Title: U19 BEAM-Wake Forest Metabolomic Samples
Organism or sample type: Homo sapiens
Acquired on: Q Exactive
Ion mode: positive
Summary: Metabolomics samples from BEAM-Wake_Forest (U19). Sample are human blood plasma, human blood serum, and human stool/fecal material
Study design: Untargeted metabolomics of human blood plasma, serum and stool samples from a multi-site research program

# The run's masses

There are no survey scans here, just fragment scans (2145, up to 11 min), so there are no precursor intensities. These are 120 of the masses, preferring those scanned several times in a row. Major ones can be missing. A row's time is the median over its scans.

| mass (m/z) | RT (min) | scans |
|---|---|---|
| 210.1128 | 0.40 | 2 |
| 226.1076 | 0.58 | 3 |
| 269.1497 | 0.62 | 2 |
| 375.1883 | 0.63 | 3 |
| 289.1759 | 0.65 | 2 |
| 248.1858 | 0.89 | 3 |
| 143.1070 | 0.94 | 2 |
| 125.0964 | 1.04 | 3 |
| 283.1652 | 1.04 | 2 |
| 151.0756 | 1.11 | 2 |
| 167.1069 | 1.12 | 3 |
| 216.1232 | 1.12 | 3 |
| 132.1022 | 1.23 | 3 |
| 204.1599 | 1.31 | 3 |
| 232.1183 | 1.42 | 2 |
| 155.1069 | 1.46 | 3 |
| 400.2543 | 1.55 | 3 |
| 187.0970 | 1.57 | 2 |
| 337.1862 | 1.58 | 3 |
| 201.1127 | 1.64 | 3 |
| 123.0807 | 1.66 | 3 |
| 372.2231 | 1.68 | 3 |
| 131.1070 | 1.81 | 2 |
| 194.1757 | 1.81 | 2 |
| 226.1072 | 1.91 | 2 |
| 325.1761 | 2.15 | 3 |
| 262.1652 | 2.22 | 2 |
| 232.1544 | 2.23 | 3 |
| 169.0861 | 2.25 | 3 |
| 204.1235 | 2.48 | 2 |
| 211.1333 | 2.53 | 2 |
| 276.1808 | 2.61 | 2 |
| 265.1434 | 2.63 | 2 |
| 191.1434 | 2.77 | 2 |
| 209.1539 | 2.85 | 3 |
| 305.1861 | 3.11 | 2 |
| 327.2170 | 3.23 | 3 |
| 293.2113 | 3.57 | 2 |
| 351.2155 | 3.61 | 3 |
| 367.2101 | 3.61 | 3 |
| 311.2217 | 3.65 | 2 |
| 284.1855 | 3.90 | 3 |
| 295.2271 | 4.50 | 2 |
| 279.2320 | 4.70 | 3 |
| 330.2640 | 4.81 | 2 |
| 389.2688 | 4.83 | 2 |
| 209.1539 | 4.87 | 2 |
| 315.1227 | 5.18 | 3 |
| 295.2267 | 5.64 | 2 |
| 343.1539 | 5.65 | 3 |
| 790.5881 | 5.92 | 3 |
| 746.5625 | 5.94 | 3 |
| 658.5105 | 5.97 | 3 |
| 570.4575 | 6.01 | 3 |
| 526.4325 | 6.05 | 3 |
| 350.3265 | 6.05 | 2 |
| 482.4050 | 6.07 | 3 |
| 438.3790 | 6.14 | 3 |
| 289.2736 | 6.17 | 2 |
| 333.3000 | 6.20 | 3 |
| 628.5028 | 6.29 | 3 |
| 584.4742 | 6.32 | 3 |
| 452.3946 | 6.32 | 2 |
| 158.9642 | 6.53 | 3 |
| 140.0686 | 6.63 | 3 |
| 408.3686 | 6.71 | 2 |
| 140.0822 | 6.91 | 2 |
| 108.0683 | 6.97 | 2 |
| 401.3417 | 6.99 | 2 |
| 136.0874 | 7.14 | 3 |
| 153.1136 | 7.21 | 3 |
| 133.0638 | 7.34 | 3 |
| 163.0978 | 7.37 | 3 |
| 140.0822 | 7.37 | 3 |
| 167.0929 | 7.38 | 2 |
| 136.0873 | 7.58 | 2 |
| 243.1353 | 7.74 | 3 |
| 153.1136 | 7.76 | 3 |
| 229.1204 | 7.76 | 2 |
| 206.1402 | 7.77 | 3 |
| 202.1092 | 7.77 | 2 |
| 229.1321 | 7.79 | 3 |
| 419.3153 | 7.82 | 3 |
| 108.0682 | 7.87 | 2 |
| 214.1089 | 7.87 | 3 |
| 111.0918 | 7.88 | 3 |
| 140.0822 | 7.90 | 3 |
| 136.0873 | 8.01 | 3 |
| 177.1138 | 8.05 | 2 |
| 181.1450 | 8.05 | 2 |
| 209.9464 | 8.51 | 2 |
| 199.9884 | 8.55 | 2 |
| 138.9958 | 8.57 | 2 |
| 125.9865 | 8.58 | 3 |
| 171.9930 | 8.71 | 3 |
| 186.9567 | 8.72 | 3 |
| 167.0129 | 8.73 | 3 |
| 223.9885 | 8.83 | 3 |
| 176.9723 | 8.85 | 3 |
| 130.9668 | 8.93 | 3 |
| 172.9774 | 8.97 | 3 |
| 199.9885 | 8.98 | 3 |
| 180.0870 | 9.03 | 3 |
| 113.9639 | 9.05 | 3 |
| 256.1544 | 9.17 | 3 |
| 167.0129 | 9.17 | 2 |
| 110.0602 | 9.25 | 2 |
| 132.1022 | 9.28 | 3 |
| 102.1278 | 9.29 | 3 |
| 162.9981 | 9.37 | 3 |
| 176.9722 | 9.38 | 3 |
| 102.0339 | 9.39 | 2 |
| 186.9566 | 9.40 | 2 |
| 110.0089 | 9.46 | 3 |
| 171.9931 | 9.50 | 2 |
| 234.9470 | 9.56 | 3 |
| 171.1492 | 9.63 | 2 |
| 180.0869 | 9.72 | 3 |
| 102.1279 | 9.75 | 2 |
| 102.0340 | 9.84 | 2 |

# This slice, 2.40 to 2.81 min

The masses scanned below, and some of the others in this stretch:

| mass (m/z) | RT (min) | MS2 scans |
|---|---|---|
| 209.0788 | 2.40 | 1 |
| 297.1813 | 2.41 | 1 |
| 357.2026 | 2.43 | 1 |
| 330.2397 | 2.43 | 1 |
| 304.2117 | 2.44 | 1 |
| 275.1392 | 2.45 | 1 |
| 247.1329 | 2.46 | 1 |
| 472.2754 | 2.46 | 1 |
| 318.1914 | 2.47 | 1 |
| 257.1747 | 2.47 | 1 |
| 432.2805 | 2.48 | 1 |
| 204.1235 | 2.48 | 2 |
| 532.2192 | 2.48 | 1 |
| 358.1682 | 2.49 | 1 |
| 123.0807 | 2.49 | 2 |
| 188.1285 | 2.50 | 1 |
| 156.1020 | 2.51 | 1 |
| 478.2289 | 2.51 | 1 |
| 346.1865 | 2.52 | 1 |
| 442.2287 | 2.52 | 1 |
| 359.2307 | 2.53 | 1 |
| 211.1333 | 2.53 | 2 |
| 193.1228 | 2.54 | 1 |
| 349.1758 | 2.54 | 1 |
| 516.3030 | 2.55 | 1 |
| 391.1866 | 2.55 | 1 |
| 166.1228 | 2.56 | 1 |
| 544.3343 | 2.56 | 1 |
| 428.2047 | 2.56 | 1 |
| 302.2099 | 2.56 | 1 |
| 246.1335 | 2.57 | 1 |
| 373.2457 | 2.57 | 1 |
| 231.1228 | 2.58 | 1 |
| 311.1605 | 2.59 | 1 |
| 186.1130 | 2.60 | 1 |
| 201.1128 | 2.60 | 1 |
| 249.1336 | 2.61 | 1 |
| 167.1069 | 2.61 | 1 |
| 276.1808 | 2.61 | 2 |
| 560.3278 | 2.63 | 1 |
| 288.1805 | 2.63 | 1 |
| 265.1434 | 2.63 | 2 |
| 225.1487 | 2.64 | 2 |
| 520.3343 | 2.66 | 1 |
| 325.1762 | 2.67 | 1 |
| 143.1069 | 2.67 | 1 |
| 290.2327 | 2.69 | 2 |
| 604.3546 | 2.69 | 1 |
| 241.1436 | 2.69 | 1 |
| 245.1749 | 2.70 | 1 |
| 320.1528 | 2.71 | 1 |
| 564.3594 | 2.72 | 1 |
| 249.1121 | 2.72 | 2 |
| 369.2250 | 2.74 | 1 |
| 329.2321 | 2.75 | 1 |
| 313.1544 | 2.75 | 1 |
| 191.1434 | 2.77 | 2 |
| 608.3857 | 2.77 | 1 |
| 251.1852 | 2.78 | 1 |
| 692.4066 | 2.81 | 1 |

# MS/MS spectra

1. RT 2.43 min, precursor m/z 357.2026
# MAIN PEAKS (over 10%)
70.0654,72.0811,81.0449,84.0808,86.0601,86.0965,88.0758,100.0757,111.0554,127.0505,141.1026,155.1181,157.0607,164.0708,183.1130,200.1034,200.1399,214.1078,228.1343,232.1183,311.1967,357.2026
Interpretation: Ion formula probably C17H29N2O6+. A better scan would help confirm this.
Peaks: 357.2026 = C17H29N2O6+ precursor; 311.1967 = C16H27N2O4+ (loss of CH2O2); 232.1183 = C10H18NO5+ (loss of C7H11NO); 214.1078 = C10H16NO4+ (loss of C7H13NO2); 183.1130 = C9H15N2O2+ (loss of C8H14O4); 164.0708 = C9H10NO2+ (loss of C8H19NO4); 157.0607 = C6H9N2O3+; 155.1181 = C8H15N2O+; 141.1026 = C7H13N2O+; 127.0505 = C5H7N2O2+; 111.0554 = C5H7N2O+; 100.0757 = C5H10NO+; 88.0758 = C4H10NO+; 86.0965 = C5H12N+; 86.0601 = C4H8NO+; 84.0808 = C5H10N+; 81.0449 = C4H5N2+; 72.0811 = C4H10N+; 70.0654 = C4H8N+

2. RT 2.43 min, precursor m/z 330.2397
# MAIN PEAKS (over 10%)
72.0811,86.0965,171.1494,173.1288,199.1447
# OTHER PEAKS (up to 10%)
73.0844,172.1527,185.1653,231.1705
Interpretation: C16H32N3O4+; most likely C16H31N3O4 as [M+H]+. No structure assigned.
Peaks: 231.1705 = C11H23N2O3+ (loss of C5H9NO); 199.1447 = C10H19N2O2+ (loss of C6H13NO2); 185.1653 = C10H21N2O+ (loss of C6H11NO3); 173.1288 = C8H17N2O2+ (loss of C8H15NO2); 171.1494 = C9H19N2O+ (loss of C7H13NO3); 86.0965 = C5H12N+; 72.0811 = C4H10N+
Chance of each structure for C16H31N3O4 [M+H]+: 29% Val-Val-Leu, CC(C)CC(NC(=O)C(NC(=O)C(N)C(C)C)C(C)C)C(=O)O; 18% Val-Val-Ile, CCC(C)C(NC(=O)C(NC(=O)C(N)C(C)C)C(C)C)C(=O)O; 53% none of these

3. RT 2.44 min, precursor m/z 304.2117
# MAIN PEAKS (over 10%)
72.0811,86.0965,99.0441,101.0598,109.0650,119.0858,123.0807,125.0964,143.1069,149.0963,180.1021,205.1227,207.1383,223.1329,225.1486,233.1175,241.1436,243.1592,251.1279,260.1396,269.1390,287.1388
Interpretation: Ion formula probably C15H30NO5+. A better scan would help confirm this.
Peaks: 243.1592 = C13H23O4+ (loss of C2H7NO); 241.1436 = C13H21O4+; 225.1486 = C13H21O3+; 223.1329 = C13H19O3+; 207.1383 = C13H19O2+; 205.1227 = C13H17O2+; 149.0963 = C10H13O+; 143.1069 = C8H15O2+ (loss of C7H15NO3); 125.0964 = C8H13O+ (loss of C7H17NO4); 123.0807 = C8H11O+; 119.0858 = C9H11+; 109.0650 = C7H9O+; 101.0598 = C5H9O2+; 99.0441 = C5H7O2+

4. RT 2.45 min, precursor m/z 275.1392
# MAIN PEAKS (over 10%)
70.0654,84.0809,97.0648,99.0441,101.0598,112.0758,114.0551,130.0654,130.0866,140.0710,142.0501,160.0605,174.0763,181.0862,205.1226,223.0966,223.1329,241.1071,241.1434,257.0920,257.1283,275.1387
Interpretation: C15H19N2O3+; most likely C15H18N2O3 as [M+H]+. No structure assigned. A better scan would help confirm this.
Peaks: 275.1387 = C15H19N2O3+ precursor; 257.1283 = C15H17N2O2+ (loss of H2O); 205.1226 = C13H17O2+ (loss of C2H2N2O); 181.0862 = C10H13O3+ (loss of C5H6N2); 142.0501 = C6H8NO3+ (loss of C9H11N); 140.0710 = C7H10NO2+ (loss of C8H9NO); 130.0866 = C6H12NO2+ (loss of C9H7NO); 130.0654 = C9H8N+ (loss of C6H11NO3); 114.0551 = C5H8NO2+ (loss of C10H11NO); 112.0758 = C6H10NO+ (loss of C9H9NO2); 101.0598 = C5H9O2+ (loss of C10H10N2O); 99.0441 = C5H7O2+ (loss of C10H12N2O); 97.0648 = C6H9O+ (loss of C9H10N2O2); 84.0809 = C5H10N+ (loss of C10H9NO3); 70.0654 = C4H8N+

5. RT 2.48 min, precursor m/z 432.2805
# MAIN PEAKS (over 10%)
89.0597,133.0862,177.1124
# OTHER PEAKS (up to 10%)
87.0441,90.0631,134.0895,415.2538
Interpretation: [M+NH4]+ of C18H38O10, probably Nonaethylene glycol, OCCOCCOCCOCCOCCOCCOCCOCCOCCO. Likely class: Organooxygen compounds.
Peaks: 415.2538 = C18H39O10+ (loss of NH3); 177.1124 = C8H17O4+ from *CCOCCOCCOCCO; 133.0862 = C6H13O3+ from *CCOCCOCCO; 89.0597 = C4H9O2+ from *CCOCCO; 87.0441 = C4H7O2+
Chance of each structure for C18H38O10 [M+NH4]+: 88% Nonaethylene glycol, OCCOCCOCCOCCOCCOCCOCCOCCOCCO; 12% none of these

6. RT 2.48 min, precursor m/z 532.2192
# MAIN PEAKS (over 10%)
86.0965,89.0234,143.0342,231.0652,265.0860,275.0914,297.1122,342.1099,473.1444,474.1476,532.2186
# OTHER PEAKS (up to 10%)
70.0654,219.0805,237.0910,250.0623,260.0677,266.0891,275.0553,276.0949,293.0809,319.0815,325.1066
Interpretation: Ranked ion formulas (unconfirmed): C27H34NO10+, score 0.24. Fragments with one fitting formula: 143.0342 C6H7O4+, 89.0234 C3H5O3+, 86.0965 C5H12N+, 70.0654 C4H8N+. Often a marker: 86.0965 (leucine or isoleucine immonium); isomers are possible.

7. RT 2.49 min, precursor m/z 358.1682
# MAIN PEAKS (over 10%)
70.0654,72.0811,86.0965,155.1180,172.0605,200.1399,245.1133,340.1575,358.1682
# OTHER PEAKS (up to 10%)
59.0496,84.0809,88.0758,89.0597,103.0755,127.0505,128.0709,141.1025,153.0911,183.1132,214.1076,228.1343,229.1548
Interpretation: Ion formula probably C17H28NO5S+. A better scan would help confirm this.
Peaks: 358.1682 = C17H28NO5S+ precursor; 340.1575 = C17H26NO4S+ (loss of H2O); 214.1076 = C10H16NO4+ (loss of C7H12OS); 172.0605 = C7H10NO4+ (loss of C10H18OS); 153.0911 = C9H13O2+; 128.0709 = C6H10NO2+; 103.0755 = C5H11O2+; 88.0758 = C4H10NO+; 86.0965 = C5H12N+; 84.0809 = C5H10N+; 72.0811 = C4H10N+; 70.0654 = C4H8N+; 59.0496 = C3H7O+

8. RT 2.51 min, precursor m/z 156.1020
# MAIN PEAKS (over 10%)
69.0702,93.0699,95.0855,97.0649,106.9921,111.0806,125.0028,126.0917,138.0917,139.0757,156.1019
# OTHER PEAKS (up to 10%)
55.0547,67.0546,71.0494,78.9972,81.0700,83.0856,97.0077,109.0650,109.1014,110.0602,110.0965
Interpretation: C8H14NO2+; most likely C8H13NO2 as [M+H]+. No structure assigned.
Peaks: 156.1019 = C8H14NO2+ precursor; 139.0757 = C8H11O2+ (loss of NH3); 138.0917 = C8H12NO+ (loss of H2O); 126.0917 = C7H12NO+ (loss of CH2O); 111.0806 = C7H11O+ (loss of CH3NO); 110.0965 = C7H12N+ (loss of CH2O2); 110.0602 = C6H8NO+ (loss of C2H6O); 109.0650 = C7H9O+ (loss of CH5NO); 97.0649 = C6H9O+ (loss of C2H5NO); 95.0855 = C7H11+ (loss of CH3NO2); 93.0699 = C7H9+ (loss of CH5NO2); 83.0856 = C6H11+ (loss of C2H3NO2); 81.0700 = C6H9+ (loss of C2H5NO2); 71.0494 = C4H7O+ (loss of C4H7NO); 69.0702 = C5H9+ (loss of C3H5NO2); 67.0546 = C5H7+ (loss of C3H7NO2); 55.0547 = C4H7+ (loss of C4H7NO2)

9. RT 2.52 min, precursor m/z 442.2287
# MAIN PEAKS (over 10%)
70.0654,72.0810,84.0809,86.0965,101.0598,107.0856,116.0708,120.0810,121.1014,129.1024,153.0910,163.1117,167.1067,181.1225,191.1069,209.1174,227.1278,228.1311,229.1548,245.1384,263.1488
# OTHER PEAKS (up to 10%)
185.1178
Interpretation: Composition C18H36NO11+; not identified further.
Peaks: 263.1488 = C12H23O6+ (loss of C6H13NO5); 245.1384 = C12H21O5+ (loss of C6H15NO6); 227.1278 = C12H19O4+; 209.1174 = C12H17O3+; 191.1069 = C12H15O2+; 185.1178 = C10H17O3+; 181.1225 = C11H17O2+; 167.1067 = C10H15O2+; 163.1117 = C11H15O+; 153.0910 = C9H13O2+; 121.1014 = C9H13+; 107.0856 = C8H11+; 101.0598 = C5H9O2+

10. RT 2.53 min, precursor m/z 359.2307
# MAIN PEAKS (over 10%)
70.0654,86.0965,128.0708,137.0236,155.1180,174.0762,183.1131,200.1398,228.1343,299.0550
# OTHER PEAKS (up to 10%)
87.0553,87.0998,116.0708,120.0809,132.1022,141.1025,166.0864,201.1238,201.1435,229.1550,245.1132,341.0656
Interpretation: Tentatively Asn-Leu-Ile, CCC(C)C(NC(=O)C(CC(C)C)NC(=O)C(N)CC(N)=O)C(=O)O or a related isomer (C16H30N4O5, [M+H]+). Likely class: Polypeptides.
Peaks: 245.1132 = C10H17N2O5+ (loss of C6H14N2); 229.1550 = C11H21N2O3+ (loss of C5H10N2O2); 228.1343 = C10H18N3O3+ (loss of C6H13NO2); 201.1238 = C9H17N2O3+ (loss of C7H14N2O2); 200.1398 = C9H18N3O2+ (loss of C7H13NO3); 183.1131 = C9H15N2O2+ (loss of C7H16N2O3); 174.0762 = C7H12NO4+ (loss of C9H19N3O); 166.0864 = C9H12NO2+ (loss of C7H19N3O3); 155.1180 = C8H15N2O+; 141.1025 = C7H13N2O+; 137.0236 = C7H5O3+; 132.1022 = C6H14NO2+; 128.0708 = C6H10NO2+; 120.0809 = C8H10N+; 116.0708 = C5H10NO2+; 87.0553 = C3H7N2O+; 86.0965 = C5H12N+; 70.0654 = C4H8N+

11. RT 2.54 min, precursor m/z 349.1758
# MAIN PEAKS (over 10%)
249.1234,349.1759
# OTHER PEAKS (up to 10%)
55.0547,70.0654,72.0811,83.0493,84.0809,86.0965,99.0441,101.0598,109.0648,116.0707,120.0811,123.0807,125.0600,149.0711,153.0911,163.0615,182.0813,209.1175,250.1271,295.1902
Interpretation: C18H25N2O5+; most likely C18H24N2O5 as [M+H]+. No structure assigned. A better scan would help confirm this.
Peaks: 349.1759 = C18H25N2O5+ precursor; 249.1234 = C13H17N2O3+ (loss of C5H8O2); 209.1175 = C12H17O3+ (loss of C6H8N2O2); 182.0813 = C9H12NO3+ (loss of C9H13NO2); 153.0911 = C9H13O2+ (loss of C9H12N2O3); 149.0711 = C8H9N2O+; 125.0600 = C7H9O2+; 123.0807 = C8H11O+; 120.0811 = C8H10N+; 116.0707 = C5H10NO2+; 109.0648 = C7H9O+; 101.0598 = C5H9O2+; 99.0441 = C5H7O2+; 86.0965 = C5H12N+; 84.0809 = C5H10N+; 83.0493 = C5H7O+; 72.0811 = C4H10N+; 70.0654 = C4H8N+; 55.0547 = C4H7+

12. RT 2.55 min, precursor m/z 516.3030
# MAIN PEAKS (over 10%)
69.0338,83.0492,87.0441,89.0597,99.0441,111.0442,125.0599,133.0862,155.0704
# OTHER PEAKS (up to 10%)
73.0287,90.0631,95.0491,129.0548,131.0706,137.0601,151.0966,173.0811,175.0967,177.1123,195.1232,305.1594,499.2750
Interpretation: Ion formula probably C22H46NO12+.
Peaks: 499.2750 = C22H43O12+ (loss of NH3); 195.1232 = C8H19O5+; 177.1123 = C8H17O4+; 175.0967 = C8H15O4+; 173.0811 = C8H13O4+; 155.0704 = C8H11O3+; 151.0966 = C6H15O4+; 137.0601 = C8H9O2+; 133.0862 = C6H13O3+; 131.0706 = C6H11O3+; 129.0548 = C6H9O3+; 125.0599 = C7H9O2+; 111.0442 = C6H7O2+; 99.0441 = C5H7O2+; 95.0491 = C6H7O+; 89.0597 = C4H9O2+; 87.0441 = C4H7O2+; 83.0492 = C5H7O+; 73.0287 = C3H5O2+; 69.0338 = C4H5O+
Chance of each structure for C22H42O12 [M+NH4]+: 28% OCCOCCOCCOCCOC1COC2C(OCCOCCOCCOCCO)COC12; 6% O=C(CCCCC(=O)OCCOCCOCCOCCO)OCCOCCOCCOCCO; 3% OCCOCCOCCOCCOCCOC1COC2C(OCCOCCOCCO)COC12 (in silico); 63% none of these

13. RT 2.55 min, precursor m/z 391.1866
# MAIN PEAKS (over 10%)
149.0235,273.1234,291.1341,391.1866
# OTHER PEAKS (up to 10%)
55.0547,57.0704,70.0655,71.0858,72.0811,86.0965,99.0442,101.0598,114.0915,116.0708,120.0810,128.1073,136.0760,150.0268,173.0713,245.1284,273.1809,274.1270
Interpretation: Ranked ion formulas (unconfirmed): C20H27N2O6+, score 0.75. Under C20H27N2O6+: peaks explained: 291.1341 C15H19N2O4+, 273.1234 C15H17N2O3+, 245.1284 C14H17N2O2+, 173.0713 C10H9N2O+, 149.0235 C8H5O3+, 136.0760 C8H10NO+, 128.1073 C7H14NO+, 120.0810 C8H10N+, 116.0708 C5H10NO2+, 114.0915 C6H12NO+, 101.0598 C5H9O2+, 99.0442 C5H7O2+, 86.0965 C5H12N+, 72.0811 C4H10N+, 71.0858 C5H11+, 70.0655 C4H8N+, 57.0704 C4H9+, 55.0547 C4H7+.

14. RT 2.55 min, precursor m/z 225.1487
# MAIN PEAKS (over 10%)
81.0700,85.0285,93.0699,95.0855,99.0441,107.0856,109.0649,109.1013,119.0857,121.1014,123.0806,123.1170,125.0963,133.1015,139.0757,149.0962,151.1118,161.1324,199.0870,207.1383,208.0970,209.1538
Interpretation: C13H21O3+; most likely C13H20O3 as [M+H]+. No structure assigned.
Peaks: 207.1383 = C13H19O2+ (loss of H2O); 161.1324 = C12H17+ (loss of CH2O2 + H2O); 151.1118 = C10H15O+ (loss of C3H6O2); 149.0962 = C10H13O+ (loss of C3H8O2); 139.0757 = C8H11O2+ (loss of C5H10O); 133.1015 = C10H13+ (loss of C3H8O3); 125.0963 = C8H13O+ (loss of C5H8O2); 123.1170 = C9H15+ (loss of C4H6O3); 123.0806 = C8H11O+ (loss of C5H10O2); 121.1014 = C9H13+ (loss of C4H8O3); 119.0857 = C9H11+ (loss of C4H10O3); 109.1013 = C8H13+ (loss of C5H8O3); 109.0649 = C7H9O+ (loss of C6H12O2); 107.0856 = C8H11+ (loss of C5H10O3); 99.0441 = C5H7O2+ (loss of C8H14O); 95.0855 = C7H11+ (loss of C6H10O3); 93.0699 = C7H9+ (loss of C6H12O3); 85.0285 = C4H5O2+ (loss of C9H16O); 81.0700 = C6H9+ (loss of C7H12O3)

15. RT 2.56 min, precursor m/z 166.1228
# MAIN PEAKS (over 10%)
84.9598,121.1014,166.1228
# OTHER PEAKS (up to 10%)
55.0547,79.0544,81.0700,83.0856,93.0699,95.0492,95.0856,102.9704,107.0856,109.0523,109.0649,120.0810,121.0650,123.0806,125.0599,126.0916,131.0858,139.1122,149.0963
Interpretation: Composition C10H16NO+; not identified further.
Peaks: 166.1228 = C10H16NO+ precursor; 149.0963 = C10H13O+ (loss of NH3); 139.1122 = C9H15O+ (loss of HCN); 131.0858 = C10H11+ (loss of H2O + NH3); 126.0916 = C7H12NO+ (loss of C3H4); 123.0806 = C8H11O+ (loss of C2H5N); 121.1014 = C9H13+ (loss of CH3NO); 121.0650 = C8H9O+ (loss of C2H7N); 120.0810 = C8H10N+ (loss of C2H6O); 109.0649 = C7H9O+ (loss of C3H7N); 109.0523 = C6H7NO+•; 107.0856 = C8H11+ (loss of C2H5NO); 95.0856 = C7H11+ (loss of C3H5NO); 95.0492 = C6H7O+ (loss of C4H9N); 93.0699 = C7H9+ (loss of C3H7NO); 83.0856 = C6H11+ (loss of C4H5NO); 81.0700 = C6H9+ (loss of C4H7NO); 79.0544 = C6H7+ (loss of C4H9NO); 55.0547 = C4H7+ (loss of C6H9NO)

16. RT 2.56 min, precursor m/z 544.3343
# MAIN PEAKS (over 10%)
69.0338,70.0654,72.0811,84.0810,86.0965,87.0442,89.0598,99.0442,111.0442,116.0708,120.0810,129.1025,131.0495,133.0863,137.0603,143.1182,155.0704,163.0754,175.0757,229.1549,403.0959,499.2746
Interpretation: Ion formula probably C24H50NO12+. A better scan would help confirm this.
Peaks: 499.2746 = C22H43O12+ (loss of C2H7N); 175.0757 = C11H11O2+; 163.0754 = C10H11O2+; 155.0704 = C8H11O3+; 137.0603 = C8H9O2+; 133.0863 = C6H13O3+; 131.0495 = C9H7O+; 111.0442 = C6H7O2+; 99.0442 = C5H7O2+; 89.0598 = C4H9O2+; 87.0442 = C4H7O2+; 69.0338 = C4H5O+

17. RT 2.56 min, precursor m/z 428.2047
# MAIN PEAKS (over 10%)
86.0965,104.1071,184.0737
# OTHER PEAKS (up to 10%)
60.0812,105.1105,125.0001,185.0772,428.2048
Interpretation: Probably LPC 9:1;O2, C17H34NO9P, as [M+H]+.
Peaks: 428.2048 = C17H35NO9P+ precursor; 184.0737 = C5H15NO4P+; 125.0001 = C2H6O4P+; 104.1071 = C5H14NO+; 86.0965 = C5H12N+; 60.0812 = C3H10N+

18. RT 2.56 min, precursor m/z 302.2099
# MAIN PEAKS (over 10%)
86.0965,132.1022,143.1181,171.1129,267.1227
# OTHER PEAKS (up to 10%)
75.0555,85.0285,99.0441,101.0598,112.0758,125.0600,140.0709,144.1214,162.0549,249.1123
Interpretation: Ion formula probably C14H28N3O4+.
Peaks: 171.1129 = C8H15N2O2+ (loss of C6H13NO2); 162.0549 = C9H8NO2+; 143.1181 = C7H15N2O+ (loss of C7H13NO3); 140.0709 = C7H10NO2+ (loss of C7H18N2O2); 132.1022 = C6H14NO2+ (loss of C8H14N2O2); 125.0600 = C7H9O2+ (loss of C7H19N3O2); 112.0758 = C6H10NO+ (loss of C8H18N2O3); 101.0598 = C5H9O2+; 99.0441 = C5H7O2+; 86.0965 = C5H12N+; 85.0285 = C4H5O2+; 75.0555 = C2H7N2O+

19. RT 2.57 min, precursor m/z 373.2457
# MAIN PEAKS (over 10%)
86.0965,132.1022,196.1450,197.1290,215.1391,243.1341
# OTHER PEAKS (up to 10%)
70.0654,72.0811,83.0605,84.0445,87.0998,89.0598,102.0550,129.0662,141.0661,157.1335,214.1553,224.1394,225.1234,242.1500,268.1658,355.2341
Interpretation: Tentatively Gln-Leu-Ile, CCC(C)C(NC(=O)C(CC(C)C)NC(=O)C(N)CCC(N)=O)C(=O)O or a related isomer (C17H32N4O5, [M+H]+). Likely class: Carboxylic acids and derivatives.
Peaks: 355.2341 = C17H31N4O4+ (loss of H2O); 268.1658 = C13H22N3O3+ (loss of C4H11NO2); 243.1341 = C11H19N2O4+ (loss of C6H14N2O); 242.1500 = C11H20N3O3+ (loss of C6H13NO2); 225.1234 = C11H17N2O3+ (loss of C6H16N2O2); 224.1394 = C11H18N3O2+ (loss of C6H15NO3); 215.1391 = C10H19N2O3+ (loss of C7H14N2O2); 214.1553 = C10H20N3O2+ (loss of C7H13NO3); 197.1290 = C10H17N2O2+ (loss of C7H16N2O3); 196.1450 = C10H18N3O+ (loss of C7H15NO4); 157.1335 = C8H17N2O+; 141.0661 = C6H9N2O2+; 132.1022 = C6H14NO2+; 129.0662 = C5H9N2O2+; 102.0550 = C4H8NO2+; 86.0965 = C5H12N+; 84.0445 = C4H6NO+; 83.0605 = C4H7N2+; 72.0811 = C4H10N+; 70.0654 = C4H8N+

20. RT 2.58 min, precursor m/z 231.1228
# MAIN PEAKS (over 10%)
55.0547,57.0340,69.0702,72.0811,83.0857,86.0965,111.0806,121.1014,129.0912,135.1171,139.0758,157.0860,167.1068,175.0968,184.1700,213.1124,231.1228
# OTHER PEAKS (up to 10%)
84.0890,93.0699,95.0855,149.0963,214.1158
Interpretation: Mass differences fit H2O to 213.1124, CH2O2 + H2O to 167.1068, C6H10O5 to 69.0702. Fragments with one fitting formula: 157.0860 C8H13O3+, 139.0758 C8H11O2+, 129.0912 C7H13O2+, 121.1014 C9H13+, 111.0806 C7H11O+, 95.0855 C7H11+, 93.0699 C7H9+, 86.0965 C5H12N+, 83.0857 C6H11+, 72.0811 C4H10N+, 69.0702 C5H9+, 57.0340 C3H5O+, 55.0547 C4H7+. Often a marker: 86.0965 (leucine or isoleucine immonium); isomers are possible.

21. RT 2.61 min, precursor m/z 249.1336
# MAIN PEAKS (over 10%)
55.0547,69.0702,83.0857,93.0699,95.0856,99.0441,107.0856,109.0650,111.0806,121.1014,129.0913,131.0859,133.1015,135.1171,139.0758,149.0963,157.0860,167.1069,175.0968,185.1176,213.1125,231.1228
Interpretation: Tentatively the lipid MG 8:1;O2 (C11H20O6, [M+H]+).
Peaks: 231.1228 = C11H19O5+ (loss of H2O); 213.1125 = C11H17O4+ (loss of 2 H2O); 185.1176 = C10H17O3+ (loss of CH2O2 + H2O); 175.0968 = C8H15O4+ (loss of C3H6O2); 167.1069 = C10H15O2+; 157.0860 = C8H13O3+ (loss of C3H8O3); 149.0963 = C10H13O+; 139.0758 = C8H11O2+; 135.1171 = C10H15+; 133.1015 = C10H13+; 131.0859 = C10H11+; 129.0913 = C7H13O2+ (loss of C4H8O4); 121.1014 = C9H13+; 111.0806 = C7H11O+ (loss of C4H10O5); 109.0650 = C7H9O+; 107.0856 = C8H11+; 99.0441 = C5H7O2+ (loss of C6H14O4); 95.0856 = C7H11+ (loss of C4H10O6); 93.0699 = C7H9+; 83.0857 = C6H11+ (loss of C5H10O6); 69.0702 = C5H9+ (loss of C6H12O6); 55.0547 = C4H7+ (loss of C7H14O6)

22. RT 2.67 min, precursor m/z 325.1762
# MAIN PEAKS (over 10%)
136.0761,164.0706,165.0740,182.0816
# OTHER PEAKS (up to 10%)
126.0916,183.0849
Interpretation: Ion formula probably C16H25N2O5+. This ion alone may not settle the call.
Peaks: 182.0816 = C9H12NO3+ (loss of C7H13NO2); 164.0706 = C9H10NO2+ (loss of C7H15NO3); 136.0761 = C8H10NO+ (loss of C8H15NO4); 126.0916 = C7H12NO+ (loss of C9H13NO4)

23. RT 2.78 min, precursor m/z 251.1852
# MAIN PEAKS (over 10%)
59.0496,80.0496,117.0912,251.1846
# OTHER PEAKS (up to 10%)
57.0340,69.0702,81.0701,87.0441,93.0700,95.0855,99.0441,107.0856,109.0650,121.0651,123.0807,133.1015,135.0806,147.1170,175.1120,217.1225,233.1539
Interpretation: C12H27O5+; most likely C12H26O5 as [M+H]+. No structure assigned. Likely class: Organooxygen compounds.
Peaks: 251.1846 = C12H27O5+ precursor; 147.1170 = C11H15+; 135.0806 = C9H11O+; 133.1015 = C10H13+; 123.0807 = C8H11O+; 121.0651 = C8H9O+; 117.0912 = C6H13O2+ (loss of C6H14O3); 109.0650 = C7H9O+; 107.0856 = C8H11+; 99.0441 = C5H7O2+; 95.0855 = C7H11+; 93.0700 = C7H9+; 87.0441 = C4H7O2+; 81.0701 = C6H9+; 69.0702 = C5H9+; 59.0496 = C3H7O+ (loss of C9H20O4); 57.0340 = C3H5O+
Chance of each structure for C12H26O5 [M+H]+: 48% Tetrapropylene glycol, CC(O)COC(C)COC(C)COC(C)CO; 5% CC(O)COCC(C)OC(C)COCC(C)O; 4% 1-[2-[2-(2-hydroxypropoxy)propoxy]propoxy]propan-2-ol, CC(O)COCC(C)OCC(C)OCC(C)O; 4% CC(O)COC(C)COCC(C)OCC(C)O; 39% none of these

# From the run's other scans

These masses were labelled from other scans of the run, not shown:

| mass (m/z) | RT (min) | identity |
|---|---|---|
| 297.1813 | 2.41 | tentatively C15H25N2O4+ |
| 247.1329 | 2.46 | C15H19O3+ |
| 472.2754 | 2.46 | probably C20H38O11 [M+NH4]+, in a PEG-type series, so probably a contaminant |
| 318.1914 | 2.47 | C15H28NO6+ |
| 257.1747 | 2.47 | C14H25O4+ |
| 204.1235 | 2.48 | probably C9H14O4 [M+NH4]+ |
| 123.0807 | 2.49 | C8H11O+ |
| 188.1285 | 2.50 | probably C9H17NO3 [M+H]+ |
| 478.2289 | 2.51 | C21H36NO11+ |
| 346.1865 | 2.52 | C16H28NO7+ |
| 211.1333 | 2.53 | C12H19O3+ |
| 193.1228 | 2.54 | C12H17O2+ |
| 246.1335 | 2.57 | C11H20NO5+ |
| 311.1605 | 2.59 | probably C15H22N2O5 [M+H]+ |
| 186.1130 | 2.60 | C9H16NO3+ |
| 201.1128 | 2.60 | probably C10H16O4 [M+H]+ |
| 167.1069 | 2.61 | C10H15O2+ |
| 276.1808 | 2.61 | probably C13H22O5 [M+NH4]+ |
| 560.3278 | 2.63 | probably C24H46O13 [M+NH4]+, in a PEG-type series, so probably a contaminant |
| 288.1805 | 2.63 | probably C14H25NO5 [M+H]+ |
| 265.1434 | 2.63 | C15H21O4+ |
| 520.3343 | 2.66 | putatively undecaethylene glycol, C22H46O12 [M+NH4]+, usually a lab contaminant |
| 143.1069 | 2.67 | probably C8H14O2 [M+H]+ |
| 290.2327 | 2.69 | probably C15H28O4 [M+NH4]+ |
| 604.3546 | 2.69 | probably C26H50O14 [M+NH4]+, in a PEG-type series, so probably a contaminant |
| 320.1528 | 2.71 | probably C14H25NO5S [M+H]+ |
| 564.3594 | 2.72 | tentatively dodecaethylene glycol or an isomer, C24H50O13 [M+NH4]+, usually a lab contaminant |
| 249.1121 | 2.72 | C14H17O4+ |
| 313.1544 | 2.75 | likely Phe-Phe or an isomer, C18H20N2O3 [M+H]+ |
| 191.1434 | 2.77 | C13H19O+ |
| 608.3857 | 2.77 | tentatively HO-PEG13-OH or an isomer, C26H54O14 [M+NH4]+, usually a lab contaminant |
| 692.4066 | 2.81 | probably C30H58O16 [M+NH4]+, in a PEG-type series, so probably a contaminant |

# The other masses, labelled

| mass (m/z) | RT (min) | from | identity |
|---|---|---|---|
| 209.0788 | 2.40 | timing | probably [M+Na]+ of the molecule that gives 204.1235 (C9H14O4) |
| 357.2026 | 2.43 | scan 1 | tentatively C17H29N2O6+ |
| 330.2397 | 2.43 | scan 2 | probably C16H31N3O4 [M+H]+ |
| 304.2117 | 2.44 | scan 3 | tentatively C15H30NO5+ |
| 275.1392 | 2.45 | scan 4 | probably C15H18N2O3 [M+H]+ |
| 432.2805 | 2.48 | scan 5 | likely Nonaethylene glycol, C18H38O10 [M+NH4]+, usually a lab contaminant |
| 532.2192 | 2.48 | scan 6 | unknown |
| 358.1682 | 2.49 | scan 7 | tentatively C17H28NO5S+ |
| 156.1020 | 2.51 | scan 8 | probably C8H13NO2 [M+H]+ |
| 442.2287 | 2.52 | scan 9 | C18H36NO11+ |
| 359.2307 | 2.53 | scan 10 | tentatively Asn-Leu-Ile or an isomer, C16H30N4O5 [M+H]+ |
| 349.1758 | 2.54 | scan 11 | probably C18H24N2O5 [M+H]+ |
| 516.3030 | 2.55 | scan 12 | tentatively C22H46NO12+, in a PEG-type series, so probably a contaminant |
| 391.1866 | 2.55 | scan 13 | unknown |
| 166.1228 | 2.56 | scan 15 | C10H16NO+ |
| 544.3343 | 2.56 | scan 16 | tentatively C24H50NO12+ |
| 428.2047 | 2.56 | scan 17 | likely LPC 9:1;O2, C17H34NO9P [M+H]+ |
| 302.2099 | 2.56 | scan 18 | tentatively C14H28N3O4+ |
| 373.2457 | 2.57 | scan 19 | tentatively Gln-Leu-Ile or an isomer, C17H32N4O5 [M+H]+ |
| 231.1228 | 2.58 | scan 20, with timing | probably [M+H-H2O]+ of the molecule that gives 249.1336 (tentatively MG 8:1;O2) |
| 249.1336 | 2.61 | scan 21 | tentatively MG 8:1;O2, C11H20O6 [M+H]+ |
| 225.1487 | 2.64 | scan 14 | probably C13H20O3 [M+H]+ |
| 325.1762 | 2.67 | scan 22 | tentatively C16H25N2O5+ |
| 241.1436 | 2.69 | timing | probably [M+H-H2O]+ of the molecule that gives 276.1808 (C13H22O5) |
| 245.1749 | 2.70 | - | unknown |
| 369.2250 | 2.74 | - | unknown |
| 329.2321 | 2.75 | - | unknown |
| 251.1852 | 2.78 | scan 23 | probably C12H26O5 [M+H]+ |

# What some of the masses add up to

- At 2.48 min, 2 masses probably come from one molecule, C9H14O4: 204.1235 [M+NH4]+ and 209.0788 [M+Na]+.
- At 2.61 min, 2 masses probably come from one molecule, tentatively MG 8:1;O2 (C11H20O6): 249.1336 [M+H]+ and 231.1228 [M+H-H2O]+.
- At 2.61 min, 2 masses probably come from one molecule, C13H22O5: 276.1808 [M+NH4]+ and 241.1436 [M+H-H2O]+.